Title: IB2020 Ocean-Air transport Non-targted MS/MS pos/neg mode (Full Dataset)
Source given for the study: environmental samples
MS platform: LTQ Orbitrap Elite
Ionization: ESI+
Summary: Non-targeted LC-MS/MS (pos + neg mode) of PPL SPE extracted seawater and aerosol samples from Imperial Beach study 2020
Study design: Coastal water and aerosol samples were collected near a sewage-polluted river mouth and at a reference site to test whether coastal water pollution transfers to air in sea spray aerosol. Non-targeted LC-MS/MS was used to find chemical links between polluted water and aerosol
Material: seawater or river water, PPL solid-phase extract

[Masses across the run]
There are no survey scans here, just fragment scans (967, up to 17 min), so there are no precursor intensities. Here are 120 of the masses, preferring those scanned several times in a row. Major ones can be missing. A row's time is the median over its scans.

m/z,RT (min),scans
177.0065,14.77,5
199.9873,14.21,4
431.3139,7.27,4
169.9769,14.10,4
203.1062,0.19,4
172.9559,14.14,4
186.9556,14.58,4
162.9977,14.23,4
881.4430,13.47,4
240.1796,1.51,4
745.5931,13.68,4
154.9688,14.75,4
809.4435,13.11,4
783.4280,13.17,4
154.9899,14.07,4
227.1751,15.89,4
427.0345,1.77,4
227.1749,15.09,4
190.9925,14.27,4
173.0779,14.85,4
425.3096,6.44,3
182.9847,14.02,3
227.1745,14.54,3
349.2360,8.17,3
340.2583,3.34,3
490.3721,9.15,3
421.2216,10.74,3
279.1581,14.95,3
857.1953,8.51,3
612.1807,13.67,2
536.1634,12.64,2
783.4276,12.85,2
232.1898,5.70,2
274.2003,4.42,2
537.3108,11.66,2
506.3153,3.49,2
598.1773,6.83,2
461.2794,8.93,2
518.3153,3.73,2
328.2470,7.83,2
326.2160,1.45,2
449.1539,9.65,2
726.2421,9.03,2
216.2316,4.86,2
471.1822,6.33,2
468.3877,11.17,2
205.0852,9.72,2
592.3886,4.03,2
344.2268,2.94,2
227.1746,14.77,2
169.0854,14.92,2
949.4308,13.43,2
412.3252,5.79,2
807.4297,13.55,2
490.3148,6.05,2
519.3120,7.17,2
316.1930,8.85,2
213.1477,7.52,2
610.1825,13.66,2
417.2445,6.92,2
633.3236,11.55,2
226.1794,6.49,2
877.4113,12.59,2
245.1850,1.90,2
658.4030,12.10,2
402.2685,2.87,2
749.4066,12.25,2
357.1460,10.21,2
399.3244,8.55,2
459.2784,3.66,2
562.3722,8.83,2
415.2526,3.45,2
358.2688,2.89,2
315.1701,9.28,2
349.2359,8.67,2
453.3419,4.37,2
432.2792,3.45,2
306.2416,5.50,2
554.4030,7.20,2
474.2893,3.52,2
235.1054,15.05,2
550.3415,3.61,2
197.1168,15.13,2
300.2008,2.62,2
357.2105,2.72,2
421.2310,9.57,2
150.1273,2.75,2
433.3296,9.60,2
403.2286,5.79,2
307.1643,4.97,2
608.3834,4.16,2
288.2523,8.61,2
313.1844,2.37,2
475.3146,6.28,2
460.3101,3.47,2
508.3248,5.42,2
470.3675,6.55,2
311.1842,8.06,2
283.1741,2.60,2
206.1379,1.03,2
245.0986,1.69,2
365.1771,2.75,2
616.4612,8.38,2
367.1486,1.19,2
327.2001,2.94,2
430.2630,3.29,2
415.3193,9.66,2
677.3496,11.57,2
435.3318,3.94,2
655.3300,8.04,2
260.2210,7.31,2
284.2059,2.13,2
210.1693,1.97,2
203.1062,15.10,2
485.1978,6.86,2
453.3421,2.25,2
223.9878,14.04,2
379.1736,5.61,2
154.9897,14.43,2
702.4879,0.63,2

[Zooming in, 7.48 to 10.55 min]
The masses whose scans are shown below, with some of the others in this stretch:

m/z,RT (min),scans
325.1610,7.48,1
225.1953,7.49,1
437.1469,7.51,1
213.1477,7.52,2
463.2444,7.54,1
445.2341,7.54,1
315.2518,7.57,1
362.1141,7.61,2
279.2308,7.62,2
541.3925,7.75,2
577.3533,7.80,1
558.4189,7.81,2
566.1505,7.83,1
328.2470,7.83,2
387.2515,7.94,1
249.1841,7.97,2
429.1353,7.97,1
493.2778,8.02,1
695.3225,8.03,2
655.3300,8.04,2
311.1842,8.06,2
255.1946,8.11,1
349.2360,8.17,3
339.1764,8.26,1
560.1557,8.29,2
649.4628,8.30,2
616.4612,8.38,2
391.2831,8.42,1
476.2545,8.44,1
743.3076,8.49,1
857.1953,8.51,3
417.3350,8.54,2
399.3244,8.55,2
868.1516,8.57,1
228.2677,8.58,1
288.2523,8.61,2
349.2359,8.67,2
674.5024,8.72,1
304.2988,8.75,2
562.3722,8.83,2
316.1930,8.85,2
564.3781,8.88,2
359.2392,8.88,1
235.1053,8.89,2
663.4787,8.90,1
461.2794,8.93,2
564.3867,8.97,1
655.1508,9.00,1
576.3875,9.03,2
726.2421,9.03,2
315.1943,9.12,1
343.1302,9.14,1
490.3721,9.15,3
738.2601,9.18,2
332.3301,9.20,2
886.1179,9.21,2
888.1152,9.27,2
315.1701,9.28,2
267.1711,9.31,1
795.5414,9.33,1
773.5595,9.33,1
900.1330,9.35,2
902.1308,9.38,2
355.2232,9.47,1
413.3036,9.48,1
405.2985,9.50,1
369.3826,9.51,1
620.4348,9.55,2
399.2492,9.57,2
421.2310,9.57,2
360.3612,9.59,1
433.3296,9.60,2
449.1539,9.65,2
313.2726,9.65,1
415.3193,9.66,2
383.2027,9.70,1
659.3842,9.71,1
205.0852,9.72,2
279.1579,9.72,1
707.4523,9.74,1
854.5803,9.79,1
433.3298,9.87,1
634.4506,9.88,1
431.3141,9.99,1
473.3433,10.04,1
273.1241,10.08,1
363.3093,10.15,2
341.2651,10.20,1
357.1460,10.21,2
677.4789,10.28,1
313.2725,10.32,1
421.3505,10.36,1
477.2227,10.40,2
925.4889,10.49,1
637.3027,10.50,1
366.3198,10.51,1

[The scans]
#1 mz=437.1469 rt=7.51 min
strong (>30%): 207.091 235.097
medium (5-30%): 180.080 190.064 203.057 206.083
Neutral formula C22H21ClN6O2 ([M+H]+); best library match Losartan carboxylic acid, SMILES CCCCc1nc(Cl)c(C(=O)O)n1Cc1ccc(-c2ccccc2-c2nn[nH]n2)cc1. Class: Benzene and substituted derivatives.

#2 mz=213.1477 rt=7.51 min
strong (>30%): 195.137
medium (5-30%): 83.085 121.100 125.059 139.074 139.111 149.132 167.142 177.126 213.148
Peaks explained: 195.137 C12H19O2+, 149.132 C11H17+, 139.111 C9H15O+, 121.100 C9H13+. Ion C12H21O3+, likely [M+H]+ of C12H20O3; structure open.
Chance of each structure for C12H20O3 [M+H]+:
- Alkyldihydropyrone C, CCC(C)CCC1CC(O)=C(C)C(=O)O1 0.18
- 5-hexyl-4-hydroxy-3,5-dimethylfuran-2-one, CCCCCCC1(C)OC(=O)C(C)=C1O 0.15
- Alkyldihydropyrone D, CC1=C(O)CC(CCCC(C)C)OC1=O 0.06
- CC1=CC(=O)CC(C(C)C(O)C(C)C)O1 0.04
- CCCC(C)C1OC(=O)C(C)=C(O)C1C (in silico) 0.04
- none of these 0.53

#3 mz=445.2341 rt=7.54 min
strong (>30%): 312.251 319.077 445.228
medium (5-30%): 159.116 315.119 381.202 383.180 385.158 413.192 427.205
By mass alone: 159.116 C12H15+.

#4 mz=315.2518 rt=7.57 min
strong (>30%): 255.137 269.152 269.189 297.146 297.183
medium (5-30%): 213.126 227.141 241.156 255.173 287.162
Tentative composition C18H35O4+. This spectrum alone may not be enough to confirm it.

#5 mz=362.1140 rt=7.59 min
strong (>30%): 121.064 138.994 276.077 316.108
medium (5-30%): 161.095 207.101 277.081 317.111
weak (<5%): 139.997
[M+H]+ of bezafibrate (C19H20ClNO4); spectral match. CC(C)(Oc1ccc(CCNC(=O)c2ccc(Cl)cc2)cc1)C(=O)O. Compound class: Benzene and substituted derivatives.

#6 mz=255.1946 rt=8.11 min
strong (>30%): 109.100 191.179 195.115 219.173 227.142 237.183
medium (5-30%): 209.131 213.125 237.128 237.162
Ion C15H27O3+, likely [M+H]+ of C15H26O3; structure open.

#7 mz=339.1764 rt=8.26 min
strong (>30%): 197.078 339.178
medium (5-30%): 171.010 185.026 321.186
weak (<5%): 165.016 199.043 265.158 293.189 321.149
Fragment formulas: 197.078 C8H14NaO4+, 165.016 C6H6NaO4+. Tentative composition C16H28NaO6+.

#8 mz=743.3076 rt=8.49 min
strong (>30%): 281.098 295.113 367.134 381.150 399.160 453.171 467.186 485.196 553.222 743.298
Formula candidates: C33H52NaO17+ 0.25.

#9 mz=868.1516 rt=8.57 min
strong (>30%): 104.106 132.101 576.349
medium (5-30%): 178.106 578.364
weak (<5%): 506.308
By mass alone: 132.101 C6H14NO2+, 104.106 C5H14NO+. Possible markers: 104.106 (choline).

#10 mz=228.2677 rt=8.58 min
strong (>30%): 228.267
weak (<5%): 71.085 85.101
Ion formula C15H34N+; adduct and structure open. Likely class: Organonitrogen compounds.

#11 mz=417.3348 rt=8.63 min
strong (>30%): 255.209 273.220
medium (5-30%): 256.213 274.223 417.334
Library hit: Tigogenin; C27H44O3; [M+H]+; CC1CCC2(OC1)OC1CC3C4CCC5CC(O)CCC5(C)C4CCC3(C)C1C2C. Class: Prenol lipids.

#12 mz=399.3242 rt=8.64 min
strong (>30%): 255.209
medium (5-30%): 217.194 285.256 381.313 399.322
Fragment formulas: 381.313 C27H41O+, 285.256 C21H33+, 255.209 C19H27+, 217.194 C16H25+. Ion C27H43O2+, likely [M+H]+ of C27H42O2; structure open. Likely class: Prenol lipids.
Chance of each structure:
- Tigogenin, CC1CCC2(OC1)OC1CC3C4CCC5CC(O)CCC5(C)C4CCC3(C)C1C2C as [M+H-H2O]+ 0.07
- CC1CCC2(OC1)OC1CC3C4CCC5C=CCCC5(C)C4CCC3(C)C1C2C as [M+H]+ (in silico) 0.06
- none of these 0.87

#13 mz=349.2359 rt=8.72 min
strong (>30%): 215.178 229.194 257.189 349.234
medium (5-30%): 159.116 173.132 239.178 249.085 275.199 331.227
Ion formula C21H33O4+; adduct and structure open.

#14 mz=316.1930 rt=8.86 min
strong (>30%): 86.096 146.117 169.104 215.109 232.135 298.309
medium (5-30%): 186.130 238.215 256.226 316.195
Ion C16H30NO3S+, likely [M+H]+ of C16H29NO3S; structure open.

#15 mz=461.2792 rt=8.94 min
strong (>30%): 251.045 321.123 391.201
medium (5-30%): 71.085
Ion C27H42O4P+, likely [M+H]+ of C27H41O4P; structure open. Likely class: Organic phosphoric acids and derivatives.

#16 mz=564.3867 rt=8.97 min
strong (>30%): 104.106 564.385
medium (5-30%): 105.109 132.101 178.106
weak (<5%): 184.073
Tentative composition C32H54NO7+. This ion alone may not settle the call.

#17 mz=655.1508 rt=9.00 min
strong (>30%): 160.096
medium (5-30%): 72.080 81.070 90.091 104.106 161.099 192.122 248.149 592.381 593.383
By mass alone: 160.096 C7H14NO3+, 104.106 C5H14NO+, 90.091 C4H12NO+, 81.070 C6H9+, 72.080 C4H10N+.

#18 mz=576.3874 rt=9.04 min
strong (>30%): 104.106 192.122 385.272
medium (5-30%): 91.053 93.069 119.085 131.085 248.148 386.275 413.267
Tentative composition C33H54NO7+.

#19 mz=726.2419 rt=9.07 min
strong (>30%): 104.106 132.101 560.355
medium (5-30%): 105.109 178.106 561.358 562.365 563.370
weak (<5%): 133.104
By mass alone: 132.101 C6H14NO2+, 104.106 C5H14NO+. Possible markers: 104.106 (choline).

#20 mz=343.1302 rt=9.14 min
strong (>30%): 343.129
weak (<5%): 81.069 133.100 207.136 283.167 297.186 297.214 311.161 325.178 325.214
By mass alone: 81.069 C6H9+.

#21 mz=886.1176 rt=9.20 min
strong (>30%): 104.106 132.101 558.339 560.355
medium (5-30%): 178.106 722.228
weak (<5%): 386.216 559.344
By mass alone: 132.101 C6H14NO2+, 104.106 C5H14NO+. Possible markers: 104.106 (choline).

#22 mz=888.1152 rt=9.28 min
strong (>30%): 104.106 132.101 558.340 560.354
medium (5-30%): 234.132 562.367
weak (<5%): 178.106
By mass alone: 132.101 C6H14NO2+, 104.106 C5H14NO+. Possible markers: 104.106 (choline).

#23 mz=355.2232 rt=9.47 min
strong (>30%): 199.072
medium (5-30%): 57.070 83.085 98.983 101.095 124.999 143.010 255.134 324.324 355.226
Assigned product ions: 255.134 C10H24O5P+, 199.072 C6H16O5P+, 143.010 C2H8O5P+, 101.095 C6H13O+, 98.983 H4O4P+, 83.085 C6H11+. Ion C16H36O6P+, likely [M+H]+ of C16H35O6P; structure open. Likely class: Organic phosphoric acids and derivatives.
Chance of each structure for C16H35O6P [M+H]+:
- CCCCOCCOP(=O)(OCCCC)OCCOCCCC (in silico) 0.22
- none of these 0.78

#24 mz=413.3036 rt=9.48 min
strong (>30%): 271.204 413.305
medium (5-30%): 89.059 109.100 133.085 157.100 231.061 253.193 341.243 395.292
Neutral losses: H2O to 395.292. By mass alone: 157.100 C12H13+, 133.085 C6H13O3+, 109.100 C8H13+, 89.059 C4H9O2+. Possible markers: 133.085 (polyethylene glycol unit), 89.059 (polyethylene glycol unit).

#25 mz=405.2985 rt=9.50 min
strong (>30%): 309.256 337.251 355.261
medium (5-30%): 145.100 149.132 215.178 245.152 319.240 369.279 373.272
Peaks explained: 355.261 C24H35O2+, 337.251 C24H33O+, 309.256 C23H33+. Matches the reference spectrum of methyl (3alpha)-3-hydroxy-12-oxocholan-24-oate. Formula C25H40O4, ion [M+H]+, structure COC(=O)CCC(C)C1CCC2C3CCC4CC(O)CCC4(C)C3CC(=O)C12C. (Lipids and lipid-like molecules > Steroids and steroid derivatives)

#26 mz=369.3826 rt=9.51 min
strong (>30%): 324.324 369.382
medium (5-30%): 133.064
Ion C23H49N2O+, likely [M+H]+ of C23H48N2O; structure open.
Chance of each structure for C23H48N2O [M+H]+:
- Stearamidopropyl dimethylamine, CCCCCCCCCCCCCCCCCC(=O)NCCCN(C)C 0.46
- N-[3-(dimethylamino)propyl]-16-methylheptadecanamide, CC(C)CCCCCCCCCCCCCCC(=O)NCCCN(C)C 0.17
- N-[1-(dimethylamino)propan-2-yl]octadecanamide, CCCCCCCCCCCCCCCCCC(=O)NC(C)CN(C)C 0.05
- none of these 0.32

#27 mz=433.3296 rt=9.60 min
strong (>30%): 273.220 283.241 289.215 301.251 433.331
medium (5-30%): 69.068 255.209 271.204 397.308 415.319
Ion formula C27H45O4+; adduct and structure open.

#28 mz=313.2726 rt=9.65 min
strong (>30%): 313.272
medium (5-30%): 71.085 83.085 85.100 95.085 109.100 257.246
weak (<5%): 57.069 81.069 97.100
Ion formula C19H37O3+; adduct and structure open. Likely class: Glycerolipids.

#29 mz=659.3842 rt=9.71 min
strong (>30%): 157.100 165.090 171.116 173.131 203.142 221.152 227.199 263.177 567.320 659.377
Formula candidates: C31H55N4O11+ 0.12; C41H56O5P+ 0.10. By mass alone: 173.131 C13H17+, 171.116 C13H15+, 165.090 C10H13O2+, 157.100 C12H13+.

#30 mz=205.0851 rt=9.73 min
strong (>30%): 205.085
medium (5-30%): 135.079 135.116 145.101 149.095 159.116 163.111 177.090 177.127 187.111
Assigned ions: 177.090 C11H13O2+, 149.095 C10H13O+, 135.079 C9H11O+. Ion formula C12H13O3+; adduct and structure open.

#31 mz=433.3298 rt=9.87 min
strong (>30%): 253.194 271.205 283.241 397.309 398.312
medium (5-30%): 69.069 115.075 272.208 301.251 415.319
Ion formula C27H45O4+; adduct and structure open.

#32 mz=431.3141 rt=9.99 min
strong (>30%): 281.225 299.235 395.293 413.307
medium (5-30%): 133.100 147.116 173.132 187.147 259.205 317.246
Neutral losses: 2 H2O to 395.293. By mass alone: 147.116 C11H15+, 133.100 C10H13+.

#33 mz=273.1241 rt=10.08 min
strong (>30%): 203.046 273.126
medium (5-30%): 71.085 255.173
Formula candidates: C13H22O4P+ 0.17. By mass alone: 71.085 C5H11+.

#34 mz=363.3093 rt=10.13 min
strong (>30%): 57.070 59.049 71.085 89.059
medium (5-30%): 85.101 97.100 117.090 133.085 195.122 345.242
Fragment formulas: 71.085 C5H11+, 59.049 C3H7O+, 57.070 C4H9+. Ion C20H43O5+, likely [M+H]+ of C20H42O5; structure open. Likely class: Organooxygen compounds.
Chance of each structure for C20H42O5 [M+H]+:
- CCCCC(CC)COCC(C)OCC(C)OCC(C)OCC(C)O 0.17
- CCCCCCCCOCC(C)OCC(C)OCC(C)OCC(C)O 0.14
- 3,6,9,12-Tetraoxatetracosan-1-ol, CCCCCCCCCCCCOCCOCCOCCOCCO 0.07
- 2-[2-[2-(2-octoxypropoxy)propoxy]propoxy]propan-1-ol, CCCCCCCCOC(C)COC(C)COC(C)COC(C)CO 0.04
- CCCCC(CC)COC(C)COC(C)COC(C)COC(C)CO 0.03
- none of these 0.55

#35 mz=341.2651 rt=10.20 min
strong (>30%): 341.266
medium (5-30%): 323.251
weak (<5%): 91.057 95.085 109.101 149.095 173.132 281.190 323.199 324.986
Ion formula C18H38NaO4+; adduct and structure open. This ion alone may not settle the call.

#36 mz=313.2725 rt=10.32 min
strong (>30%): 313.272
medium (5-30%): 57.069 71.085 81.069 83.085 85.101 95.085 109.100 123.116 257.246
Ion formula C19H37O3+; adduct and structure open. Likely class: Glycerolipids.

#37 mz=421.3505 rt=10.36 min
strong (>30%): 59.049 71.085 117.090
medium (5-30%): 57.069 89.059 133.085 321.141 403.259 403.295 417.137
Ion C23H49O6+, likely [M+H]+ of C23H48O6; structure open. Likely class: Organooxygen compounds.
Chance of each structure for C23H48O6 [M+H]+:
- CCCCCCCCOCC(C)OCC(C)OCC(C)OCC(C)OCC(C)O (in silico) 0.08
- CCCCCCCCOC(C)COC(C)COC(C)COC(C)COC(C)CO 0.06
- CCCCC(CC)COCC(C)OCC(C)OCC(C)OCC(C)OCC(C)O (in silico) 0.06
- CCCCC(CC)COC(C)COC(C)COC(C)COC(C)COC(C)CO 0.03
- none of these 0.77

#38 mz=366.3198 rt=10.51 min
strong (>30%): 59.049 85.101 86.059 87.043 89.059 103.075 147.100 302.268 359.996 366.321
Fragments: 302.268 C17H36NO3+, 103.075 C5H11O2+, 87.043 C4H7O2+. Ion formula C19H44NO5+; adduct and structure open. Likely class: Organooxygen compounds.

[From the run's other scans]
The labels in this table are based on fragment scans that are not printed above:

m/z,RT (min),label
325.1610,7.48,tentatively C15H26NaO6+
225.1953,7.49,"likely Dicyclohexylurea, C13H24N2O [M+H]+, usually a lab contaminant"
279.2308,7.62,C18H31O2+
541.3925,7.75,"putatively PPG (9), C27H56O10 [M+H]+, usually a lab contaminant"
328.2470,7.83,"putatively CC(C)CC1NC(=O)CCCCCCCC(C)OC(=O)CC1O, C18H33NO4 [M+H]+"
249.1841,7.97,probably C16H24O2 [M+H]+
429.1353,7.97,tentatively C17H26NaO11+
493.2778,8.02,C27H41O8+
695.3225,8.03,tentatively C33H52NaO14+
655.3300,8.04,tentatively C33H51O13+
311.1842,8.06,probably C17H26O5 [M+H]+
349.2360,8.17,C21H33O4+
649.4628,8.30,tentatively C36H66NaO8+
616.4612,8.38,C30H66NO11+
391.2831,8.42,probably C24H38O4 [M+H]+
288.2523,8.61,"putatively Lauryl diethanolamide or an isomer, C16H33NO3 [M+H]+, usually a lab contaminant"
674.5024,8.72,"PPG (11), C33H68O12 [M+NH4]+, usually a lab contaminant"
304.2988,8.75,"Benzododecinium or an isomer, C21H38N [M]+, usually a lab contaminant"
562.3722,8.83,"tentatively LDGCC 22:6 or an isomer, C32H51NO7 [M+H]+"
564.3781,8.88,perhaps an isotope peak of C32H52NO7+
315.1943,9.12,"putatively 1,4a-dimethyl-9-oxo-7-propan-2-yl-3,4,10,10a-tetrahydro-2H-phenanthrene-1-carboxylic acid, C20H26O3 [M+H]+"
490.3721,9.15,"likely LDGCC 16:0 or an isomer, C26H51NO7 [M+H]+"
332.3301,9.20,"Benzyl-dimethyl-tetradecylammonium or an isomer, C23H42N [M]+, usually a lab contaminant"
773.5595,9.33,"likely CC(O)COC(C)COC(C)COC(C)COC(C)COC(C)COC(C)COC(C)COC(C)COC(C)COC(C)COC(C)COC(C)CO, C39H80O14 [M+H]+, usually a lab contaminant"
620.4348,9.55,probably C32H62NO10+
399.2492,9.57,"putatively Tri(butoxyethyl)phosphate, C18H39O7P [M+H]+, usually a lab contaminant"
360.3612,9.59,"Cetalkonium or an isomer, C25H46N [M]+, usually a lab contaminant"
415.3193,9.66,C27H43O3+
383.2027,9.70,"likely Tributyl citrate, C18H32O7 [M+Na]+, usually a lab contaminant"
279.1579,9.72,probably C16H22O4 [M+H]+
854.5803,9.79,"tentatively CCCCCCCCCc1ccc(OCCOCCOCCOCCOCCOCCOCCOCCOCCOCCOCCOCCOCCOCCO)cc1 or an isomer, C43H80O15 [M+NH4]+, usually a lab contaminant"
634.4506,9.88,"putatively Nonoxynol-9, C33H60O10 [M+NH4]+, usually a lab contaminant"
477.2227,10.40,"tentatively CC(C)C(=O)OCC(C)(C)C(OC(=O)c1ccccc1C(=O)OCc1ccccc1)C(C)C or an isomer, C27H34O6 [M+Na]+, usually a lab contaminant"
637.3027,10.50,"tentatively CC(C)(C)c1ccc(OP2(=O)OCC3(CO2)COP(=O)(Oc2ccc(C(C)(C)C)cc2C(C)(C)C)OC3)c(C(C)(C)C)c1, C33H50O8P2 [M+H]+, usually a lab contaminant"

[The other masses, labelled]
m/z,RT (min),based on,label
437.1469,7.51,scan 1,"putatively Losartan carboxylic acid, C22H21ClN6O2 [M+H]+"
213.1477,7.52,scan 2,probably C12H20O3 [M+H]+
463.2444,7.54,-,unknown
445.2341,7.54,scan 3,unknown
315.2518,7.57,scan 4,tentatively C18H35O4+
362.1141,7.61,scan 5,"putatively bezafibrate, C19H20ClNO4 [M+H]+"
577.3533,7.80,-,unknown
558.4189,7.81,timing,"probably [M+NH4]+ of the molecule that gives 541.3925 (putatively PPG (9)), usually a lab contaminant"
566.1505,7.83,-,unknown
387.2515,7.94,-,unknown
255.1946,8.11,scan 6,probably C15H26O3 [M+H]+
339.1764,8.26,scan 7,tentatively C16H28NaO6+
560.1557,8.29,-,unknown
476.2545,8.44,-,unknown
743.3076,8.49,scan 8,unknown
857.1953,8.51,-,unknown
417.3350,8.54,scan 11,"putatively Tigogenin, C27H44O3 [M+H]+"
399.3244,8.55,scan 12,probably C27H42O2 [M+H]+
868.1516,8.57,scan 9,unknown
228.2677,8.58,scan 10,C15H34N+
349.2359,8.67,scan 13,C21H33O4+
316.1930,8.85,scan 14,probably C16H29NO3S [M+H]+
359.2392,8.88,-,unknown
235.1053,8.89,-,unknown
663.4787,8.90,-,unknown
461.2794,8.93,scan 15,probably C27H41O4P [M+H]+
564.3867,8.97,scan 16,tentatively C32H54NO7+
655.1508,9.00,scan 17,unknown
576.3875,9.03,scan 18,tentatively C33H54NO7+
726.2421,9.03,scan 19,unknown
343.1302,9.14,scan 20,unknown
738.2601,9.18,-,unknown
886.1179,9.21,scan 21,unknown
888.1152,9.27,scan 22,unknown
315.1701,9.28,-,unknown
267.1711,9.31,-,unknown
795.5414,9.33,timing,"probably [M+Na]+ of the molecule that gives 773.5595 (C39H80O14), usually a lab contaminant"
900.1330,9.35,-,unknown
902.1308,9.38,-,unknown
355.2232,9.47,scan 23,probably C16H35O6P [M+H]+
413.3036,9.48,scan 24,unknown
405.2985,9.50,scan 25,"putatively methyl (3alpha)-3-hydroxy-12-oxocholan-24-oate, C25H40O4 [M+H]+"
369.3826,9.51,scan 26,probably C23H48N2O [M+H]+
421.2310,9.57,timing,"probably [M+Na]+ of the molecule that gives 399.2492 (putatively Tri(butoxyethyl)phosphate), usually a lab contaminant"
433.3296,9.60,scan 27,C27H45O4+
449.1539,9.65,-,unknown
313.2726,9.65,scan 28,C19H37O3+
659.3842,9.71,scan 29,unknown
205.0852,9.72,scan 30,C12H13O3+
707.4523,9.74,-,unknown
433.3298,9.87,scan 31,C27H45O4+
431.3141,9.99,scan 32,unknown
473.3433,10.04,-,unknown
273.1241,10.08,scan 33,unknown
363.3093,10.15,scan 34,probably C20H42O5 [M+H]+
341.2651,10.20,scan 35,probably C18H38NaO4+
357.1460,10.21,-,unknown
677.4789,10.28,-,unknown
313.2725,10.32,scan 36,C19H37O3+
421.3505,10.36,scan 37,probably C23H48O6 [M+H]+
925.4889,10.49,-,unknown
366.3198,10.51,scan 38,C19H44NO5+

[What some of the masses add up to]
- At 7.75 min, 2 masses probably come from one molecule, putatively PPG (9) (C27H56O10), usually a lab contaminant: 541.3925 [M+H]+ and 558.4189 [M+NH4]+.
- At 9.33 min, 2 masses probably come from one molecule, likely CC(O)COC(C)COC(C)COC(C)COC(C)COC(C)COC(C)COC(C)COC(C)COC(C)COC(C)COC(C)COC(C)CO (C39H80O14), usually a lab contaminant: 773.5595 [M+H]+ and 795.5414 [M+Na]+.
- At 9.57 min, 2 masses probably come from one molecule, putatively Tri(butoxyethyl)phosphate (C18H39O7P), usually a lab contaminant: 399.2492 [M+H]+ and 421.2310 [M+Na]+.